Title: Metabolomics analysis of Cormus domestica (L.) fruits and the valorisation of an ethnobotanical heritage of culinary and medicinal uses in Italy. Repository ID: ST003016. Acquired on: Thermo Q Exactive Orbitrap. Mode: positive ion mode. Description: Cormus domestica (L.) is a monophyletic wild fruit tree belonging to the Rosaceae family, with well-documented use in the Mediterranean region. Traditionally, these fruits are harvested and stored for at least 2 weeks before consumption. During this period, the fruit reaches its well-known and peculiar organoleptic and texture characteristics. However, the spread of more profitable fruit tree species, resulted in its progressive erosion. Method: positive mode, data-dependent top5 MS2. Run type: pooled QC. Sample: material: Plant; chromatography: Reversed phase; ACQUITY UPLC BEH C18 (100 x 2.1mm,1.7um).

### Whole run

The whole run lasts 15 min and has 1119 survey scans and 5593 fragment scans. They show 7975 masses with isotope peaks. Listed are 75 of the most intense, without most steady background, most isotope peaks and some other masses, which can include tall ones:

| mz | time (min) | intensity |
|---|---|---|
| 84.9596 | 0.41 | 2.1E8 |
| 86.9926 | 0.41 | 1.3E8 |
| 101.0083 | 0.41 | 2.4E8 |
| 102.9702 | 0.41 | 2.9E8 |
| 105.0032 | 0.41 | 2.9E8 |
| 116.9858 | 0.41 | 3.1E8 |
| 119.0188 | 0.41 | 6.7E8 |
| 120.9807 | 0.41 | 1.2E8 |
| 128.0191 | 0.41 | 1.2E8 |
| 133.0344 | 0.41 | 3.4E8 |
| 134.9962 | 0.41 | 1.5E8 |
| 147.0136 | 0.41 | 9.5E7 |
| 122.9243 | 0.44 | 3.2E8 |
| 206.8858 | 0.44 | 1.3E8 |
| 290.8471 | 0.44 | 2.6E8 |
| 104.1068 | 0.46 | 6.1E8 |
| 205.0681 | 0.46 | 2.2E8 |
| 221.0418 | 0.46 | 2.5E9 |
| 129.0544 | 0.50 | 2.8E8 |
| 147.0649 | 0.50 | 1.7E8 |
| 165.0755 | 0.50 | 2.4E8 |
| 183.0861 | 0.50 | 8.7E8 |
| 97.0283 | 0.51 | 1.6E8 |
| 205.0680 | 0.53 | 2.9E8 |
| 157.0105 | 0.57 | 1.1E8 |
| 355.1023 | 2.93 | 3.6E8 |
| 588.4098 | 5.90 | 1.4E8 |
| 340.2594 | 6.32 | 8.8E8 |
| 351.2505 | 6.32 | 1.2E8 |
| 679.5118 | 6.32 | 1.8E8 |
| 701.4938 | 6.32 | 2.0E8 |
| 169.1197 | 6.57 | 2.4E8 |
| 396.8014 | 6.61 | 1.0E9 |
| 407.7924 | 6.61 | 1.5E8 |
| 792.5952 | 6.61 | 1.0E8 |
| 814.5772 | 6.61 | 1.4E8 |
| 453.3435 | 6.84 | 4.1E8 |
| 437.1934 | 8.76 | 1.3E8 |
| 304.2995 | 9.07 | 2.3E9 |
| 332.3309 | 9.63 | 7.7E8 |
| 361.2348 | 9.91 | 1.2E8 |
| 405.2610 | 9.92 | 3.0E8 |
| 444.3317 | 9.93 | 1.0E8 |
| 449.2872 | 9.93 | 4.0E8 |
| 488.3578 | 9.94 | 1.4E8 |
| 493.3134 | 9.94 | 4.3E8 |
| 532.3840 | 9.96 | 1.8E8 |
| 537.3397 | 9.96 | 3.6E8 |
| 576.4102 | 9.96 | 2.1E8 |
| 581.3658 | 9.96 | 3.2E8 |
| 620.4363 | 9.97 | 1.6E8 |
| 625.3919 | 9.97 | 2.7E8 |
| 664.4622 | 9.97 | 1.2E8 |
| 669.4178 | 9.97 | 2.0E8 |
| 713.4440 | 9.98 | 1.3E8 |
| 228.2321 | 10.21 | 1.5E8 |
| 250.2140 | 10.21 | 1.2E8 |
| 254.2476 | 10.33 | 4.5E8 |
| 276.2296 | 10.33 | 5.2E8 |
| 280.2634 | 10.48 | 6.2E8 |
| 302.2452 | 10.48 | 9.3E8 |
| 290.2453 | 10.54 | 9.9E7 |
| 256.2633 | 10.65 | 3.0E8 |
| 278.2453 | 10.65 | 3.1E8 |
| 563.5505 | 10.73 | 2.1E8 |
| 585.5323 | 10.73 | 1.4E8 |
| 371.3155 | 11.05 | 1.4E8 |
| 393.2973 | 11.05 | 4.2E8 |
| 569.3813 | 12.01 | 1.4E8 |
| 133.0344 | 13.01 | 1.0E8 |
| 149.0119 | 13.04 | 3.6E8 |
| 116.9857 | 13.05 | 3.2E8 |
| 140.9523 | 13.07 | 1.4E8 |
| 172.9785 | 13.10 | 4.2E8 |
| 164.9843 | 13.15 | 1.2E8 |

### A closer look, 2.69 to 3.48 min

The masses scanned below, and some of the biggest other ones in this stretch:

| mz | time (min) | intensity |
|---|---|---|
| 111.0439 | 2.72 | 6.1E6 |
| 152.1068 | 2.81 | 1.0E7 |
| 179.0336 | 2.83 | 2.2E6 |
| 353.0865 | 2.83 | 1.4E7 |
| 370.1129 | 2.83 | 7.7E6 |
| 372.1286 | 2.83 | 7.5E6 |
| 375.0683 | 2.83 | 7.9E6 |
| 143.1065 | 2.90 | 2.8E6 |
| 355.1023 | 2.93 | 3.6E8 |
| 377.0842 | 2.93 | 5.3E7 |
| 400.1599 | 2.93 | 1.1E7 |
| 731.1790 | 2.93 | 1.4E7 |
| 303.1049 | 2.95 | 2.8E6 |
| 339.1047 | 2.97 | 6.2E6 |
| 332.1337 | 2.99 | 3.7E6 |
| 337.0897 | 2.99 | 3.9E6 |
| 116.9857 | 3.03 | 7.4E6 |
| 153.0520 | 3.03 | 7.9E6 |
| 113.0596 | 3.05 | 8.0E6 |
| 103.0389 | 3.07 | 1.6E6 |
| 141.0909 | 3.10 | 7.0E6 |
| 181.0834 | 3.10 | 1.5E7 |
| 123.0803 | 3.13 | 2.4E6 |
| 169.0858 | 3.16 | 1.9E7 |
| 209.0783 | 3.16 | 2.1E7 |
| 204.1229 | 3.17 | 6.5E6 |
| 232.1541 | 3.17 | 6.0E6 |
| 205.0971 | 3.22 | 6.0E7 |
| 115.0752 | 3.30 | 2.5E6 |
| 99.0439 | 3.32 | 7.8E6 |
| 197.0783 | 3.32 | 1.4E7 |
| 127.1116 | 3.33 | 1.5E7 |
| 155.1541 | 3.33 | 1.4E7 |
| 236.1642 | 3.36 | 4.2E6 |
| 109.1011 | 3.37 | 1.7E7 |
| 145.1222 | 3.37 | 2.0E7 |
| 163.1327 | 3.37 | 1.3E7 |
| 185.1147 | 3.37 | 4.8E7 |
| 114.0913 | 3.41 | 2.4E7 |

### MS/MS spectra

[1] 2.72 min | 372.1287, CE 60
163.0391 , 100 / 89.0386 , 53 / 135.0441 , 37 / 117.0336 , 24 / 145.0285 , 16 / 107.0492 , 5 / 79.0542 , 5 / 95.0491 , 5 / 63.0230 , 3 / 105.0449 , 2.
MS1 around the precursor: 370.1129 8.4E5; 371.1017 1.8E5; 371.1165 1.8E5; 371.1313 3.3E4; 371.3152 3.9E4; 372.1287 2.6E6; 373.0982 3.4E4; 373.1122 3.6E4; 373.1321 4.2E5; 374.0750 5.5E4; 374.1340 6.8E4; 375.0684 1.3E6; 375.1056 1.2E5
Ion C16H22NO9+, likely [M+NH4]+ of C16H18O9; structure open. (p = 0.95). Class: Cinnamic acids and derivatives.
Peak assignments:
- 163.0391 C9H7O3+
- 145.0285 C9H5O2+
- 135.0441 C8H7O2+
- 117.0336 C8H5O+
- 107.0492 C7H7O+
- 95.0491 C6H7O+
- 89.0386 C7H5+
- 79.0542 C6H7+
Structure candidates for C16H18O9 [M+NH4]+, most likely first:
- Chlorogenic Acid, O=C(C=Cc1ccc(O)c(O)c1)OC1CC(O)(C(=O)O)CC(O)C1O (0.10)
- not listed (0.90)

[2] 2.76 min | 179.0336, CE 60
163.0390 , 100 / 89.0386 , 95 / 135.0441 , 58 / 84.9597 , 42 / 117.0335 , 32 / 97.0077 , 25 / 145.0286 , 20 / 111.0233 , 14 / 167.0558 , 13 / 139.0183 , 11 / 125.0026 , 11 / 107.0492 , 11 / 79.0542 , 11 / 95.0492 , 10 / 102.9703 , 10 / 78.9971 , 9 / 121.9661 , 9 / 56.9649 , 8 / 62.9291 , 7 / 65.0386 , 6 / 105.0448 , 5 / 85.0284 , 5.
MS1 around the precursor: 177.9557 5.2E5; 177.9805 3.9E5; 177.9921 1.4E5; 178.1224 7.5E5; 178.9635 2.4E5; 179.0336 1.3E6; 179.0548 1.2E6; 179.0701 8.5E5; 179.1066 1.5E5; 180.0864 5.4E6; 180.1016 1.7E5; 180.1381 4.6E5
Ion C9H7O4+, likely [M+H]+ of C9H6O4; structure open. The spectrum may be mixed.

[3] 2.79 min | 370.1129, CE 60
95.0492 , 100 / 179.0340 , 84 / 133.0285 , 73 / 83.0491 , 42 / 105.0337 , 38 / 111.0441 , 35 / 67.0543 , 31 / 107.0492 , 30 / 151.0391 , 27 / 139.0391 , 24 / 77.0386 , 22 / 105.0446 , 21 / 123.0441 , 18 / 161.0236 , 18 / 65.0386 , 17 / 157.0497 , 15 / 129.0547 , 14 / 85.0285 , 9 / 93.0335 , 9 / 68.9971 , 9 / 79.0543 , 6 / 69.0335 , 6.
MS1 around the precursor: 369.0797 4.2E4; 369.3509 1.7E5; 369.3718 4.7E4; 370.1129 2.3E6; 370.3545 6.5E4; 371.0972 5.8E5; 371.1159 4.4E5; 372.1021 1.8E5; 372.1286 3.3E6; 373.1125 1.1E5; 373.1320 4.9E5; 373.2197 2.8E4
Composition C16H20NO9+; not identified further. (p = 0.99).
Peak assignments:
- 179.0340 C9H7O4+
- 161.0236 C9H5O3+
- 157.0497 C7H9O4+
- 151.0391 C8H7O3+
- 139.0391 C7H7O3+
- 133.0285 C8H5O2+
- 129.0547 C6H9O3+
- 123.0441 C7H7O2+
- 111.0441 C6H7O2+
- 107.0492 C7H7O+
- 105.0337 C7H5O+
- 95.0492 C6H7O+
- 93.0335 C6H5O+
- 85.0285 C4H5O2+
- 83.0491 C5H7O+
- 79.0543 C6H7+
- 77.0386 C6H5+
- 69.0335 C4H5O+
- 68.9971 C3HO2+
- 67.0543 C5H7+
- 65.0386 C5H5+

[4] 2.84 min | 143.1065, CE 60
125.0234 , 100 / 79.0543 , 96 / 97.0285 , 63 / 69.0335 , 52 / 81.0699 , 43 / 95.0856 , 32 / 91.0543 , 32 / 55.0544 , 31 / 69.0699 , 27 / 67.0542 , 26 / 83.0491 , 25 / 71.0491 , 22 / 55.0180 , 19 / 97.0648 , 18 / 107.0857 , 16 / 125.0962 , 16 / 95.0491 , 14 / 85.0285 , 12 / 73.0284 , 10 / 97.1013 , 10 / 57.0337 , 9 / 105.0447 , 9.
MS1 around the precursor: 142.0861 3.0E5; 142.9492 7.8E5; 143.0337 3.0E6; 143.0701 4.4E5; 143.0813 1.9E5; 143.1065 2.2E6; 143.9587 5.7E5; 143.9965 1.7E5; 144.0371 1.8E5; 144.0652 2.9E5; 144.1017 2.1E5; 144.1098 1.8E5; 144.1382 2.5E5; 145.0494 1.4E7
Ion C8H15O2+, likely [M+H]+ of C8H14O2; structure open. (p = 0.94) The spectrum may be mixed.
Peak assignments:
- 125.0962 C8H13O+ loss of H2O
- 107.0857 C8H11+ loss of 2 H2O
- 97.1013 C7H13+ loss of CH2O2
- 97.0648 C6H9O+ loss of C2H6O
- 95.0856 C7H11+ loss of CH4O2
- 95.0491 C6H7O+
- 91.0543 C7H7+
- 85.0285 C4H5O2+ loss of C4H10
- 83.0491 C5H7O+ loss of C3H8O
- 81.0699 C6H9+ loss of C2H6O2
- 79.0543 C6H7+
- 73.0284 C3H5O2+ loss of C5H10
- 71.0491 C4H7O+ loss of C4H8O
- 69.0699 C5H9+ loss of C3H6O2
- 69.0335 C4H5O+ loss of C4H10O
- 67.0542 C5H7+ loss of C3H8O2
- 57.0337 C3H5O+ loss of C5H10O
- 55.0544 C4H7+ loss of C4H8O2
- 55.0180 C3H3O+ loss of C5H12O

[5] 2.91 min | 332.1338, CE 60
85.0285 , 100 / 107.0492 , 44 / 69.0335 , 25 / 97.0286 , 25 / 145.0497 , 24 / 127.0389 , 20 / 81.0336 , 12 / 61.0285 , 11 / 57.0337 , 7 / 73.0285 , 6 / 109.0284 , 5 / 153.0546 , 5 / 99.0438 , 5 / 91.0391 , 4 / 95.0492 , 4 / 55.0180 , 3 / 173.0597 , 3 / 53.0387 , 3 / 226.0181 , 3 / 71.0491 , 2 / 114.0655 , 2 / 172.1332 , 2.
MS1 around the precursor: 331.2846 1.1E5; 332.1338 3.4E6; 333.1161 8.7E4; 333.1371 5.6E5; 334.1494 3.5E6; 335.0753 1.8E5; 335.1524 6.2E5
[M+NH4]+ of C14H18O8; a weak lead is Mandelic acid O-Glucopyranoside, O=C(O)C(OC1OC(CO)C(O)C(O)C1O)c1ccccc1 or something close to it. (p = 0.51). Class: Organooxygen compounds.
Peak assignments:
- 153.0546 C8H9O3+
- 145.0497 C6H9O4+
- 127.0389 C6H7O3+
- 109.0284 C6H5O2+
- 107.0492 C7H7O+
- 99.0438 C5H7O2+
- 97.0286 C5H5O2+
- 91.0391 C3H7O3+
- 85.0285 C4H5O2+
- 81.0336 C5H5O+
- 73.0285 C3H5O2+
- 69.0335 C4H5O+
- 61.0285 C2H5O2+
- 57.0337 C3H5O+

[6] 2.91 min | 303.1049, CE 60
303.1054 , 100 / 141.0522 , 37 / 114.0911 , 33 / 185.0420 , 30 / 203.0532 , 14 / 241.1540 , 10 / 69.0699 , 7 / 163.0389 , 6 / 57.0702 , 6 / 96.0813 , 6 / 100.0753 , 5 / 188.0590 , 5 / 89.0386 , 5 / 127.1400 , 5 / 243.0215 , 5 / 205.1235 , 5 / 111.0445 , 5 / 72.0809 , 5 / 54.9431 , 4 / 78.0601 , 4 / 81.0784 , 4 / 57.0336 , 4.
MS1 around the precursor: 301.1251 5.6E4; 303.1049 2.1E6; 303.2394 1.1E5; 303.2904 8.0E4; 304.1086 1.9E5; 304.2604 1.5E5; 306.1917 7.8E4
Precursor loses C6H10O5 to 141.0522. By mass alone: 114.0911 C6H12NO+, 111.0445 C6H7O2+, 100.0753 C5H10NO+, 96.0813 C6H10N+, 89.0386 C7H5+, 72.0809 C4H10N+, 69.0699 C5H9+, 57.0702 C4H9+, 57.0336 C3H5O+.

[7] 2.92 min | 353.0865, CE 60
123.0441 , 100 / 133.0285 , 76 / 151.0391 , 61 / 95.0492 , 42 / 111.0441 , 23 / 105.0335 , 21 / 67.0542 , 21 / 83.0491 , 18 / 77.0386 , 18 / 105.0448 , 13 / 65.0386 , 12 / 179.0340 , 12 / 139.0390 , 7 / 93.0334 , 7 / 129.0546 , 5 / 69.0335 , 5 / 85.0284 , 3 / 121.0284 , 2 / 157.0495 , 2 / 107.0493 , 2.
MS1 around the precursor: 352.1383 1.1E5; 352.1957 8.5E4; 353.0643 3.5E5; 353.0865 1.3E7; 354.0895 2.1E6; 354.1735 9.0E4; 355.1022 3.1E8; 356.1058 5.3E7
Elutes with scan 3, and together they fit one molecule, C16H16O9, as [M+NH4]+ there and [M+H]+ here. [M+H]+ of C16H16O9; a weak lead is Chlorogenoquinone (Not validated), O=C(C=CC1=CC(=O)C(=O)C=C1)OC1CC(O)(C(=O)O)CC(O)C1O or something close to it. (p = 0.59).
Peak assignments:
- 179.0340 C9H7O4+
- 151.0391 C8H7O3+
- 139.0390 C7H7O3+
- 133.0285 C8H5O2+
- 129.0546 C6H9O3+
- 123.0441 C7H7O2+
- 111.0441 C6H7O2+
- 105.0335 C7H5O+
- 95.0492 C6H7O+
- 93.0334 C6H5O+
- 83.0491 C5H7O+
- 77.0386 C6H5+
- 69.0335 C4H5O+
- 67.0542 C5H7+
- 65.0386 C5H5+
Structure candidates for C16H16O9 [M+H]+, most likely first:
- Chlorogenoquinone (Not validated), O=C(C=CC1=CC(=O)C(=O)C=C1)OC1CC(O)(C(=O)O)CC(O)C1O (0.30)
- not listed (0.70)

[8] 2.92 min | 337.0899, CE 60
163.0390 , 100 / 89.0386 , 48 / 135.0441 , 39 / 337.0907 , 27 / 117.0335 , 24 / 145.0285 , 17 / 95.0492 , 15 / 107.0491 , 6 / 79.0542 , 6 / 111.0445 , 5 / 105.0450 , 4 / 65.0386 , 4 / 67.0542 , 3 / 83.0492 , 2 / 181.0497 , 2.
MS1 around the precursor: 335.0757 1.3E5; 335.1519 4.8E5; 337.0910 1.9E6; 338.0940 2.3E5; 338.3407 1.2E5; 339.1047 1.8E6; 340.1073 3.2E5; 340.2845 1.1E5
Appears at about the same time as scan 5, and together they fit one molecule, C14H18O8, as [M+NH4]+ there and [M+Na]+ here. Going by this scan only: Ion C16H17O8+, likely [M+H]+ of C16H16O8; structure open. (p = 0.78).
Peak assignments:
- 337.0907 C16H17O8+ precursor
- 163.0390 C9H7O3+
- 145.0285 C9H5O2+
- 135.0441 C8H7O2+
- 117.0335 C8H5O+
- 111.0445 C6H7O2+
- 107.0491 C7H7O+
- 95.0492 C6H7O+
- 89.0386 C7H5+
- 79.0542 C6H7+
- 65.0386 C5H5+
Structure candidates for C16H16O8 [M+H]+, most likely first:
- Dactylifric acid, O=C(C=Cc1ccc(O)c(O)c1)OC1C=C(C(=O)O)CC(O)C1O (0.14)
- 3-Caffeoylquinic acid lactone, O=C(C=Cc1ccc(O)c(O)c1)OC1CC2(O)CC(OC2=O)C1O (0.09)
- 4-o-caffeoylshikimic acid, O=C(C=Cc1ccc(O)c(O)c1)OC1C(O)C=C(C(=O)O)CC1O (0.07)
- O=C(C=Cc1ccc(O)c(O)c1)OC12CC(O)C(O)C(C1)OC2=O (0.05)
- not listed (0.65)

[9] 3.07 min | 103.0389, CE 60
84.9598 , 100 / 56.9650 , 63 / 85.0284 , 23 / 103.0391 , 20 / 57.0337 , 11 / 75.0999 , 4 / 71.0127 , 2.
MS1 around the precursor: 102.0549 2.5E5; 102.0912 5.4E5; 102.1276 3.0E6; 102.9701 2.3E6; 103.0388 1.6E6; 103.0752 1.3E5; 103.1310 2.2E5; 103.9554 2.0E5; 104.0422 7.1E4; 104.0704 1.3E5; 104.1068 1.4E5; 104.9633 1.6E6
Ion C4H7O3+, likely [M+H]+ of C4H6O3; structure open. Much of the strong signal is not assigned to this ion. The spectrum may be mixed.

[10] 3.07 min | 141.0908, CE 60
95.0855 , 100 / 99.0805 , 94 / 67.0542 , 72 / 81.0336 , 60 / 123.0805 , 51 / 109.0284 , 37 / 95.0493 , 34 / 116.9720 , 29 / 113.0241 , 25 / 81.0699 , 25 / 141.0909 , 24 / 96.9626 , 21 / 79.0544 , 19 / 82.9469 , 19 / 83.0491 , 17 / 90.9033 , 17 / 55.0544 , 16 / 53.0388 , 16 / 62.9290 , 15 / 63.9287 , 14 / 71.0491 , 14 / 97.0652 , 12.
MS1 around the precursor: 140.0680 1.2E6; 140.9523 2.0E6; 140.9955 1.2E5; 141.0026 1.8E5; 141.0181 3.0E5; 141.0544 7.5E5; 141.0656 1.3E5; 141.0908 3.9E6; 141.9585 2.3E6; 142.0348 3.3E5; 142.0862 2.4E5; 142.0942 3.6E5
Precursor loses H2O to 123.0805, C2H2O to 99.0805, CH2O2 to 95.0855, C2H6O to 95.0493. By mass alone: 123.0805 C8H11O+, 99.0805 C6H11O+, 97.0652 C6H9O+, 95.0855 C7H11+, 95.0493 C6H7O+, 83.0491 C5H7O+, 81.0699 C6H9+, 81.0336 C5H5O+, 79.0544 C6H7+, 71.0491 C4H7O+, 67.0542 C5H7+, 55.0544 C4H7+, 53.0388 C4H5+. The spectrum may be mixed.

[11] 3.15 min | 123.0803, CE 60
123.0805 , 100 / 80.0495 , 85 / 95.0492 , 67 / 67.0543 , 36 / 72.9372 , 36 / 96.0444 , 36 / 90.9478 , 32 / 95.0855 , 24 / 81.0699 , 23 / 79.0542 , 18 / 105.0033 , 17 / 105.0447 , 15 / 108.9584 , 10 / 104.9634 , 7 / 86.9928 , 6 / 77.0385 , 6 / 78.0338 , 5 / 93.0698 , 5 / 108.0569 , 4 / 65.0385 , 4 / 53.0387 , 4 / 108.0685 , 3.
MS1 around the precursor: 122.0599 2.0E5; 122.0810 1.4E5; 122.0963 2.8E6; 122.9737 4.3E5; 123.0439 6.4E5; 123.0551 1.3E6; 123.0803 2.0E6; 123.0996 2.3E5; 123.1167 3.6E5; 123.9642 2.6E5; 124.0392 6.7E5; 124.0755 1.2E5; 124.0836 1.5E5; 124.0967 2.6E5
Ion C8H11O+, likely [M+H]+ of C8H10O; structure open. The spectrum may be mixed.

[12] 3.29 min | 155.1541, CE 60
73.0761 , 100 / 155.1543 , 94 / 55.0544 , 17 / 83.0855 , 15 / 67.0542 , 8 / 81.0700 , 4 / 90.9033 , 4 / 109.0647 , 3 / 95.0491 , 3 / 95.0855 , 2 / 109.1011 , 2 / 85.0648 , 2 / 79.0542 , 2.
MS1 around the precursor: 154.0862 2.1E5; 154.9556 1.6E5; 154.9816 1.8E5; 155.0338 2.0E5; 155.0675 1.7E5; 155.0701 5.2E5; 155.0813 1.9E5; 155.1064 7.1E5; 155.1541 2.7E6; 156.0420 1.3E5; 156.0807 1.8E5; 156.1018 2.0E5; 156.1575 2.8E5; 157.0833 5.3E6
Composition C9H19N2+; not identified further. (p = 0.99). Class: Organonitrogen compounds.
Peak assignments:
- 155.1543 C9H19N2+ precursor
- 83.0855 C6H11+ loss of C3H8N2
- 81.0700 C6H9+ loss of C3H10N2
- 73.0761 C3H9N2+ loss of C6H10
- 67.0542 C5H7+ loss of C4H12N2
- 55.0544 C4H7+

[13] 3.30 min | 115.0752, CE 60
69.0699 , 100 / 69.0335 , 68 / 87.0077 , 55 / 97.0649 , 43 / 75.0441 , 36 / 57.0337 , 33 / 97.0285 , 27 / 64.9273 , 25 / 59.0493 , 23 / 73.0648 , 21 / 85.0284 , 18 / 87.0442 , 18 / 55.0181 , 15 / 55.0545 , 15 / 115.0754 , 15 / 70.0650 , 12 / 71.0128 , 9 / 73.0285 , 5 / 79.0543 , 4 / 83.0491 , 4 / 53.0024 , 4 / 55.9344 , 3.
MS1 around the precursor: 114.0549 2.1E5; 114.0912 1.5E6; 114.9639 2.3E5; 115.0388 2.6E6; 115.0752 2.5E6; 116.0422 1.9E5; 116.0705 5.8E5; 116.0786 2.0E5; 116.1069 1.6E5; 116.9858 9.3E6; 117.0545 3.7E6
Precursor loses H2O to 97.0649, CH2O2 to 69.0699, C2H6O to 69.0335. By mass alone: 97.0649 C6H9O+, 87.0442 C4H7O2+, 85.0284 C4H5O2+, 75.0441 C3H7O2+, 73.0648 C4H9O+, 71.0128 C3H3O2+, 70.0650 C4H8N+, 69.0699 C5H9+, 69.0335 C4H5O+, 59.0493 C3H7O+, 57.0337 C3H5O+, 55.0545 C4H7+, 55.0181 C3H3O+. The spectrum may be mixed.

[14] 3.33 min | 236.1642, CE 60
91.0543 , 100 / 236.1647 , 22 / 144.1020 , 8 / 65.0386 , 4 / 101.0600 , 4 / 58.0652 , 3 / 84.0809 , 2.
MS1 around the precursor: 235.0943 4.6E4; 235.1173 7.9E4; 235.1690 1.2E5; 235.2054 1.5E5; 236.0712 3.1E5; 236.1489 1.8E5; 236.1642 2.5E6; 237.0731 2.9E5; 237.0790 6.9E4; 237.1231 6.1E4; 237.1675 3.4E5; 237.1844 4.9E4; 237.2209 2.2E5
Ion C14H22NO2+, likely [M]+ of C14H22NO2; structure open. (p = 0.71).
Peak assignments:
- 236.1647 C14H22NO2+ precursor
- 144.1020 C7H14NO2+ loss of C7H8
- 91.0543 C7H7+
- 65.0386 C5H5+
Structure candidates for C14H22NO2 [M]+, most likely first:
- C[N+](C)(CCCCC(=O)O)Cc1ccccc1 (in silico) (0.17)
- not listed (0.83)

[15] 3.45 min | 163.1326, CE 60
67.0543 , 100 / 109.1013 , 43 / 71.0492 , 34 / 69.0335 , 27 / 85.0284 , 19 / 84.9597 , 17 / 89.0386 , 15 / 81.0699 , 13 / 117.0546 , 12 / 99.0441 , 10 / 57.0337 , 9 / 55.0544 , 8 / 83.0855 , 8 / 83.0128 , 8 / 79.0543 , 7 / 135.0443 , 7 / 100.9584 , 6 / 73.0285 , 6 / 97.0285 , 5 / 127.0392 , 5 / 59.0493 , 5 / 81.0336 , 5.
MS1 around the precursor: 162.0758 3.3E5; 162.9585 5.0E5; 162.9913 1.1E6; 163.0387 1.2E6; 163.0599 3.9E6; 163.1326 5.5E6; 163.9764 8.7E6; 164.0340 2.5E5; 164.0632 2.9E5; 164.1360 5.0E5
Ion C8H19O3+, likely [M+H]+ of C8H18O3; structure open. (p = 0.99).
Peak assignments:
- 109.1013 C8H13+ loss of 3 H2O
- 83.0855 C6H11+
- 81.0699 C6H9+
- 79.0543 C6H7+
- 73.0285 C3H5O2+
- 71.0492 C4H7O+
- 69.0335 C4H5O+
- 67.0543 C5H7+
- 59.0493 C3H7O+
- 57.0337 C3H5O+
- 55.0544 C4H7+

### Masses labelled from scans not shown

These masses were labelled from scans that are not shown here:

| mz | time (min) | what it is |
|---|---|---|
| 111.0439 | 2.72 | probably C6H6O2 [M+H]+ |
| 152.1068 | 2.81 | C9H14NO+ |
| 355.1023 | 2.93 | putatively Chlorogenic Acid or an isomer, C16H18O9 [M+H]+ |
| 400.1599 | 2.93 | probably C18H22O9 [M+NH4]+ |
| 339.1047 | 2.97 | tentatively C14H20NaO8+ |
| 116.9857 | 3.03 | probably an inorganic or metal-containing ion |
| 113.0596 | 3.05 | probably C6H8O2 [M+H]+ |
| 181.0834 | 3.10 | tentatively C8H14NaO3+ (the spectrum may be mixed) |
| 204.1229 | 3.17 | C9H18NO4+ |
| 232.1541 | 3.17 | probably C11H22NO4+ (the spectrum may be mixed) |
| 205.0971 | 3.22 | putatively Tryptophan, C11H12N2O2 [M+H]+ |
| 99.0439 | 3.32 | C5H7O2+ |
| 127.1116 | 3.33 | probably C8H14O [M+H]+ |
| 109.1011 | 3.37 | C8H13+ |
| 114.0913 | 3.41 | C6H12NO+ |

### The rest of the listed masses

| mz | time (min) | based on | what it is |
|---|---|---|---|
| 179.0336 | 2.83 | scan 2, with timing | C9H7O4+, probably an in-source fragment of the molecule that gives 353.0865 (tentatively Chlorogenoquinone (Not validated) or an isomer) |
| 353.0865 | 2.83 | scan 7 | tentatively Chlorogenoquinone (Not validated) or an isomer, C16H16O9 [M+H]+ |
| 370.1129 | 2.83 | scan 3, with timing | probably [M+NH4]+ of the molecule that gives 353.0865 (tentatively Chlorogenoquinone (Not validated) or an isomer) |
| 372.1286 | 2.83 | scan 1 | probably C16H18O9 [M+NH4]+ |
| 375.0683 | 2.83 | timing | probably [M+Na]+ of the molecule that gives 353.0865 (tentatively Chlorogenoquinone (Not validated) or an isomer) |
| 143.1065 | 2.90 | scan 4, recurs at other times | probably C8H14O2 [M+H]+ (the spectrum may be mixed) (perhaps background, or a peak's tail) |
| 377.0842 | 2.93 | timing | probably [M+Na]+ of the molecule that gives 355.1023 (putatively Chlorogenic Acid or an isomer) |
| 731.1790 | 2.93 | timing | probably [2M+Na]+ of the molecule that gives 355.1023 (putatively Chlorogenic Acid or an isomer) |
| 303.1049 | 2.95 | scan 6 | unknown |
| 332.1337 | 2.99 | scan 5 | tentatively Mandelic acid O-Glucopyranoside or an isomer, C14H18O8 [M+NH4]+ |
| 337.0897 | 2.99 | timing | probably [M+Na]+ of the molecule that gives 332.1337 (tentatively Mandelic acid O-Glucopyranoside or an isomer) |
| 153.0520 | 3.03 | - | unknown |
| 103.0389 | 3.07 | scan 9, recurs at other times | probably C4H6O3 [M+H]+ (the spectrum may be mixed) (perhaps background, or a peak's tail) |
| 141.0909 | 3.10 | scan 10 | unknown |
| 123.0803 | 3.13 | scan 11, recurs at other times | probably C8H10O [M+H]+ (the spectrum may be mixed) (perhaps background, or a peak's tail) |
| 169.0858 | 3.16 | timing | probably [M+H-H2O]+ of the molecule that gives 204.1229 (C9H14O4) |
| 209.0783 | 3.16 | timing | probably [M+Na]+ of the molecule that gives 204.1229 (C9H14O4) |
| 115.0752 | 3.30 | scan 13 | unknown |
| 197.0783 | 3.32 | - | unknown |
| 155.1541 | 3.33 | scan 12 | C9H19N2+ |
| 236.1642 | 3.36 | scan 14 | probably C14H22NO2 [M]+ |
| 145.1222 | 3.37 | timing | probably [M+H-H2O]+ of the molecule that gives 163.1327 (C8H18O3) |
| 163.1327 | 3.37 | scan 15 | probably C8H18O3 [M+H]+ |
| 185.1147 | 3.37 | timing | probably [M+Na]+ of the molecule that gives 163.1327 (C8H18O3) |

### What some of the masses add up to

- At 2.83 min, 4 masses probably come from one molecule, tentatively Chlorogenoquinone (Not validated) or an isomer (C16H16O9): 353.0865 [M+H]+, 375.0683 [M+Na]+, 370.1129 [M+NH4]+ and 179.0336 fragment.
- At 2.93 min, 3 masses probably come from one molecule, putatively Chlorogenic Acid or an isomer (C16H18O9): 355.1023 [M+H]+, 377.0842 [M+Na]+ and 731.1790 [2M+Na]+.
- At 2.99 min, 2 masses probably come from one molecule, tentatively Mandelic acid O-Glucopyranoside or an isomer (C14H18O8): 332.1337 [M+NH4]+ and 337.0897 [M+Na]+.
- At 3.17 min, 3 masses probably come from one molecule, C9H14O4: 204.1229 [M+NH4]+, 209.0783 [M+Na]+ and 169.0858 [M+H-H2O]+.
- At 3.37 min, 3 masses probably come from one molecule, C8H18O3: 163.1327 [M+H]+, 185.1147 [M+Na]+ and 145.1222 [M+H-H2O]+.